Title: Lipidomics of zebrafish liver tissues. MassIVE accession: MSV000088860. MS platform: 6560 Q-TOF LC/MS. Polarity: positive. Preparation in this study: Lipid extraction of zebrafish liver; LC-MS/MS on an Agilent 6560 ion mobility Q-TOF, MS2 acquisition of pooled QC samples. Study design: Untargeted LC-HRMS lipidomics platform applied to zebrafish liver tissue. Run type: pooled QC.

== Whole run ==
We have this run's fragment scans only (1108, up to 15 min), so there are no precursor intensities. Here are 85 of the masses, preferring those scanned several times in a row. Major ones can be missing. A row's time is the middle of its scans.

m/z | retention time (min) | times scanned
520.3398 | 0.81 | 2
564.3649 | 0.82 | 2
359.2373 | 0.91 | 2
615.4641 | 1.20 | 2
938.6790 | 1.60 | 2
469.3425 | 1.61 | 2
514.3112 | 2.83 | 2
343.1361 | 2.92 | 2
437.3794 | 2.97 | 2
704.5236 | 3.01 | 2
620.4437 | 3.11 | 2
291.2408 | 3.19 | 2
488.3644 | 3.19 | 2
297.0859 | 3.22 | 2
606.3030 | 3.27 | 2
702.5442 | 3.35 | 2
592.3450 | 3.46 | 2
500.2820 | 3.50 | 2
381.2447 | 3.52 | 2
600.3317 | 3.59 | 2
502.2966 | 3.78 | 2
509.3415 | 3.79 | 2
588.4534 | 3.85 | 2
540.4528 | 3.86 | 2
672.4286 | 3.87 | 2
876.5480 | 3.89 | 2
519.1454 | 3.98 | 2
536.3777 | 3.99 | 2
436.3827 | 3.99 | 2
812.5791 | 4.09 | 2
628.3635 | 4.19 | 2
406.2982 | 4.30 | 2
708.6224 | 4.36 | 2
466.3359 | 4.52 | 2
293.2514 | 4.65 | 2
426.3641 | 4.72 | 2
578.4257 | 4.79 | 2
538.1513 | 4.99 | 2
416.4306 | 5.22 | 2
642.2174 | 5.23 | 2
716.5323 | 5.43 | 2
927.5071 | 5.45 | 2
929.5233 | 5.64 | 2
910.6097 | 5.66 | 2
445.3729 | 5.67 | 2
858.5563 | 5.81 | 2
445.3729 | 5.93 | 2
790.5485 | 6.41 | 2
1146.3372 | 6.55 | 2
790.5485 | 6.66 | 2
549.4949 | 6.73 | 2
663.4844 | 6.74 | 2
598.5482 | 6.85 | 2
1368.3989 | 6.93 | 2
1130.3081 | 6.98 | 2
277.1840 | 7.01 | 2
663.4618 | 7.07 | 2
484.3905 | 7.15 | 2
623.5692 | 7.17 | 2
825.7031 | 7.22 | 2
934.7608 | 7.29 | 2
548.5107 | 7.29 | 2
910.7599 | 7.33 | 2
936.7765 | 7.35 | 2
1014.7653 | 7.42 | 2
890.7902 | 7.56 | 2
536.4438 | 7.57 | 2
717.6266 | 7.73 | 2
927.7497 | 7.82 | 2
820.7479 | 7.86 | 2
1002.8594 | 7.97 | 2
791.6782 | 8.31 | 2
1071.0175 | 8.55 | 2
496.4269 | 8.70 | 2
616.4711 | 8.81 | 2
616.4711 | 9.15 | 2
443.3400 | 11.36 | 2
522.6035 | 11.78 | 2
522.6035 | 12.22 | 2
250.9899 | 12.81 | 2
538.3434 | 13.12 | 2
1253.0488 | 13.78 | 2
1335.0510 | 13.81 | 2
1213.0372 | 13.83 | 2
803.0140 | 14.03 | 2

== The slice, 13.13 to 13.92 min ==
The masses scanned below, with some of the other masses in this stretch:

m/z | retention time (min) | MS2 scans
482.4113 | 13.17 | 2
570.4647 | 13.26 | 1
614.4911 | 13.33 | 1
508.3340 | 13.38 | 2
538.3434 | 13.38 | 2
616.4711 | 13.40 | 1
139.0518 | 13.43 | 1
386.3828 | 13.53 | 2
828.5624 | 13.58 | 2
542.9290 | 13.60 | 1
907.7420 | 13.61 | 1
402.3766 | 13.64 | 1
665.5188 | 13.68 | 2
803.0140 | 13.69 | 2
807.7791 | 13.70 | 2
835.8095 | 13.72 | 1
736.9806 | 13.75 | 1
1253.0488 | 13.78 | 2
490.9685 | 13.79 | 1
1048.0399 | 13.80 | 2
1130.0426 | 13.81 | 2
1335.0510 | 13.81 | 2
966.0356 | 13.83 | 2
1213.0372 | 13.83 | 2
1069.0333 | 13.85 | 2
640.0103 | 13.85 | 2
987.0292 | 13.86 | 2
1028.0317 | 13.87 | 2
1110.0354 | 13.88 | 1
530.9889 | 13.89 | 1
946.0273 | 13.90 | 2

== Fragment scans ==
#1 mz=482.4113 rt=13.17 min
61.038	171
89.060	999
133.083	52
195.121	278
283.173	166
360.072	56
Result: Ion C25H56NO7+, likely [M+NH4]+ of C25H52O7; structure open. (p = 0.92). Class: Organooxygen compounds.
Peaks: 283.173 C12H27O7+

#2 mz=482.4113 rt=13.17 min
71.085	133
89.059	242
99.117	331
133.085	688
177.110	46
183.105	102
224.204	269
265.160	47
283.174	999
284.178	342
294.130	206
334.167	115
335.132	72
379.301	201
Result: Ion C25H56NO7+, likely [M+NH4]+ of C25H52O7; structure open. (p = 0.92). Class: Organooxygen compounds. A better scan would help confirm this.
Peaks: 71.085 C5H11+; 99.117 C7H15+; 283.174 C12H27O7+

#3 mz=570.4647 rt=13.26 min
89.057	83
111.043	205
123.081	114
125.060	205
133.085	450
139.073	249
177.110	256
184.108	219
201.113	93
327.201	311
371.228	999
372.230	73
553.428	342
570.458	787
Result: Ion C29H64NO9+, likely [M+NH4]+ of C29H60O9; structure open. (p = 0.90).
Possible structures for C29H60O9 [M+NH4]+ (probability): 0.23 CCCCCCCCCCCC(C)OCCOCCOCCOCCOCCOCCOCCOCCO; 0.06 CCCCCCCCCCCCCOCCOCCOCCOCCOCCOCCOCCOCCO; 0.03 CCCCCCC(CCCCCC)OCCOCCOCCOCCOCCOCCOCCOCCO (in silico); 0.68 something else
Peaks: 111.043 C6H7O2+; 123.081 C8H11O+; 125.060 C7H9O2+; 133.085 C6H13O3+; 201.113 C10H17O4+; 327.201 C14H31O8+; 371.228 C16H35O9+; 553.428 C29H61O9+ (loss of NH3); 570.458 C29H64NO9+ precursor

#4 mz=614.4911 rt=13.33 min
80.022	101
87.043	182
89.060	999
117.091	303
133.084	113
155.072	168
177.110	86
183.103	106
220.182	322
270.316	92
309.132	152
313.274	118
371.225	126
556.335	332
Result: Ion formula probably C31H68NO10+. (p = 0.51).
Possible structures for C31H64O10 [M+NH4]+ (probability): 0.16 CCCCCCCCCCCCCOCCOCCOCCOCCOCCOCCOCCOCCOCCO; 0.84 something else
Peaks: 89.060 C4H9O2+; 117.091 C6H13O2+; 155.072 C11H9N+•; 183.103 C10H15O3+; 220.182 C15H24O+•; 270.316 C18H40N+; 313.274 C19H37O3+; 371.225 C16H35O9+

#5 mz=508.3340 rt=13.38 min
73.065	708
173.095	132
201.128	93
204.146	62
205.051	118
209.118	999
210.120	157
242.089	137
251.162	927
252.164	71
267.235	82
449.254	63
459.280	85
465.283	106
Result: Ion C28H46NO7+, likely [M+NH4]+ of C28H42O7; structure open. (p = 0.94). Class: Benzene and substituted derivatives.
Possible structures for C28H42O7 [M+NH4]+ (probability): 0.16 COCC(C)OCC(O)COc1ccc(C(C)(C)c2ccc(OCC(O)COC(C)C)cc2)cc1 (in silico); 0.84 something else
Peaks: 73.065 C4H9O+; 173.095 C12H13O+; 201.128 C14H17O+; 209.118 C12H17O3+; 251.162 C15H23O3+; 449.254 C25H37O7+ (loss of C3H9N); 465.283 C26H41O7+ (loss of C2H5N)

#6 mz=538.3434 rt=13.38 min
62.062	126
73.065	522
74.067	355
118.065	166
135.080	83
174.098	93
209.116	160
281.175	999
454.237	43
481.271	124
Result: Ion C29H48NO8+, likely [M+NH4]+ of C29H44O8; structure open. (p = 0.90). Class: Benzene and substituted derivatives. A better scan would help confirm this.
Possible structures for C29H44O8 [M+NH4]+ (probability): 0.18 COCC(C)OCC(O)COc1ccc(C(C)(C)c2ccc(OCC(O)COC(C)COC)cc2)cc1 (in silico); 0.82 something else
Peaks: 73.065 C4H9O+; 135.080 C9H11O+; 209.116 C12H17O3+; 281.175 C16H25O4+

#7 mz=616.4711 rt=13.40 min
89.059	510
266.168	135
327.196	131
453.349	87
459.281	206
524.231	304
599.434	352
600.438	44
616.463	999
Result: Ion formula probably C30H66NO11+. A better scan would help confirm this. (p = 0.64).
Possible structures for C30H62O11 [M+NH4]+ (probability): 0.20 CCCCCCCCCCOCCOCCOCCOCCOCCOCCOCCOCCOCCOCCO; 0.03 CCCCCCC(CCC)OCCOCCOCCOCCOCCOCCOCCOCCOCCOCCO; 0.03 CCCCCCCCCCC(O)COCCOCCOCCOCCOCCOCCOCCOCCOCCO; 0.74 something else
Peaks: 89.059 C4H9O2+; 266.168 C19H22O+•; 327.196 C21H27O3+; 459.281 C20H43O11+; 599.434 C30H63O11+ (loss of NH3); 616.463 C30H66NO11+ precursor

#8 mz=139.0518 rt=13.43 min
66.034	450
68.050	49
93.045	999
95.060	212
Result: Ion C6H7N2O2+, likely [M+H]+ of C6H6N2O2; structure open. (p = 0.98).
Possible structures for C6H6N2O2 [M+H]+ (probability): 0.30 Urocanic acid, O=C(O)C=Cc1cnc[nH]1; 0.09 2-aminonicotinic acid, Nc1ncccc1C(=O)O; 0.61 something else
Peaks: 66.034 C4H4N+ (loss of C2H3NO2); 68.050 C4H6N+ (loss of C2HNO2); 93.045 C5H5N2+ (loss of CH2O2); 95.060 C5H7N2+ (loss of CO2)

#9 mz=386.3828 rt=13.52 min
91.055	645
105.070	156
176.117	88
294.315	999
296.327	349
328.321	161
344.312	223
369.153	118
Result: Ion formula probably C27H48N+. (p = 0.71).
Possible structures (probability): 0.46 benzyl-dimethyl-[(Z)-octadec-9-enyl]azanium, CCCCCCCCC=CCCCCCCCC[N+](C)(C)Cc1ccccc1 as [M]+; 0.05 N-benzylicos-11-en-1-amine, CCCCCCCCC=CCCCCCCCCCCNCc1ccccc1 as [M+H]+; 0.49 something else
Peaks: 91.055 C7H7+; 105.070 C8H9+; 294.315 C20H40N+ (loss of C7H8)

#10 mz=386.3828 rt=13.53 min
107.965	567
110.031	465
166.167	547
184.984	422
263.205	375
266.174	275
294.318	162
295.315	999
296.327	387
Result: The ion is C27H48N+. A better scan would help confirm this.

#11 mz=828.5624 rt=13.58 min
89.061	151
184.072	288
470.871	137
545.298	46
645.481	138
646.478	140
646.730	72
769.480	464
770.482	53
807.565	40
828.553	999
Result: Ion formula probably C48H79NO8P+. (p = 0.63).
Peaks: 184.072 C5H15NO4P+; 769.480 C45H70O8P+ (loss of C3H9N); 828.553 C48H79NO8P+ precursor

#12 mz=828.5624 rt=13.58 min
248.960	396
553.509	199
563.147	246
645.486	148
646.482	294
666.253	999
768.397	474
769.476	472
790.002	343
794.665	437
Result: Ion formula probably C46H80NNaO8P+. A better scan would help confirm this.

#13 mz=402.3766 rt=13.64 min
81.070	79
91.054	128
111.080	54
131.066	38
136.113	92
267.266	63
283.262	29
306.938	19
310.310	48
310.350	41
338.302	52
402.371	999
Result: The ion is C27H48NO+. (p = 0.91).
Possible structures for C27H47NO [M+H]+ (probability): 0.20 N-(2-phenylpropyl)octadecanamide, CCCCCCCCCCCCCCCCCC(=O)NCC(C)c1ccccc1; 0.08 N-benzylicosanamide, CCCCCCCCCCCCCCCCCCCC(=O)NCc1ccccc1; 0.07 N-benzyl-N-ethyloctadecanamide, CCCCCCCCCCCCCCCCCC(=O)N(CC)Cc1ccccc1; 0.65 something else
Peaks: 81.070 C6H9+; 91.054 C7H7+; 111.080 C7H11O+; 136.113 C9H14N+; 267.266 C18H35O+; 310.310 C20H40NO+ (loss of C7H8); 402.371 C27H48NO+ precursor

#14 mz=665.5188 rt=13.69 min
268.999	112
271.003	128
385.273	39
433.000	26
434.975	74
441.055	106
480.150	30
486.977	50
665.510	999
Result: Ion formula probably C43H69O5+.

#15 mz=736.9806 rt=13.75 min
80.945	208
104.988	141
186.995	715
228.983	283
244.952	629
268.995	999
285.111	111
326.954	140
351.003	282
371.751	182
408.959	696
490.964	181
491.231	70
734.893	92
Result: Reads as salt cluster ion (C16H24O16ClNa10+). (p = 0.80)

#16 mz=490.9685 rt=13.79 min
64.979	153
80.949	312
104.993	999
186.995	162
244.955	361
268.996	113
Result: Reads as salt cluster ion (C10H15O10ClNa7+). (p = 0.83)

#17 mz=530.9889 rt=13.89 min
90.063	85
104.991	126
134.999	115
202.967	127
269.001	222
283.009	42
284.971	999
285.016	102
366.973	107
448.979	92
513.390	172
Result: Likely inorganic or metal-containing ion. (p = 0.80)

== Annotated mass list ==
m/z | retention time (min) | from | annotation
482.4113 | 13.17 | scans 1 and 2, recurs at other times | probably C25H52O7 [M+NH4]+ (perhaps background, or a peak's tail)
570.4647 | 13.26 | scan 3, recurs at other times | probably C29H60O9 [M+NH4]+ (perhaps background, or a peak's tail)
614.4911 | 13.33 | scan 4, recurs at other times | tentatively C31H68NO10+ (perhaps background, or a peak's tail)
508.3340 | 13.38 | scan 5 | probably C28H42O7 [M+NH4]+
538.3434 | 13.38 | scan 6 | probably C29H44O8 [M+NH4]+
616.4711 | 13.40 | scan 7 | tentatively C30H66NO11+
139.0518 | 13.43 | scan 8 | probably C6H6N2O2 [M+H]+
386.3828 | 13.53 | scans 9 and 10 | tentatively C27H48N+
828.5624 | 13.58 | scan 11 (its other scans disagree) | tentatively C48H79NO8P+
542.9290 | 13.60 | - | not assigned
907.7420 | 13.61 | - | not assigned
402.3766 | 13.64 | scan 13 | C27H48NO+
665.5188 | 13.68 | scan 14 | tentatively C43H69O5+
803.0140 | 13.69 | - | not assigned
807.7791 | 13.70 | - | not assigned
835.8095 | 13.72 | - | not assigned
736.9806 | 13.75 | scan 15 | probably a salt cluster ion
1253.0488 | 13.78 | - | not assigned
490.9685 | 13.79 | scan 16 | probably a salt cluster ion
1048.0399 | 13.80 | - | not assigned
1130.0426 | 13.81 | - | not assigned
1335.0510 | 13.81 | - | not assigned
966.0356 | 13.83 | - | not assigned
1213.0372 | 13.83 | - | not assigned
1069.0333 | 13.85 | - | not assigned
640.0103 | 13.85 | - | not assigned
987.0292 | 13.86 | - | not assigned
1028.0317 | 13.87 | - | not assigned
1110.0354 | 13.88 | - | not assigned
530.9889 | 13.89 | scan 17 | probably an inorganic or metal-containing ion
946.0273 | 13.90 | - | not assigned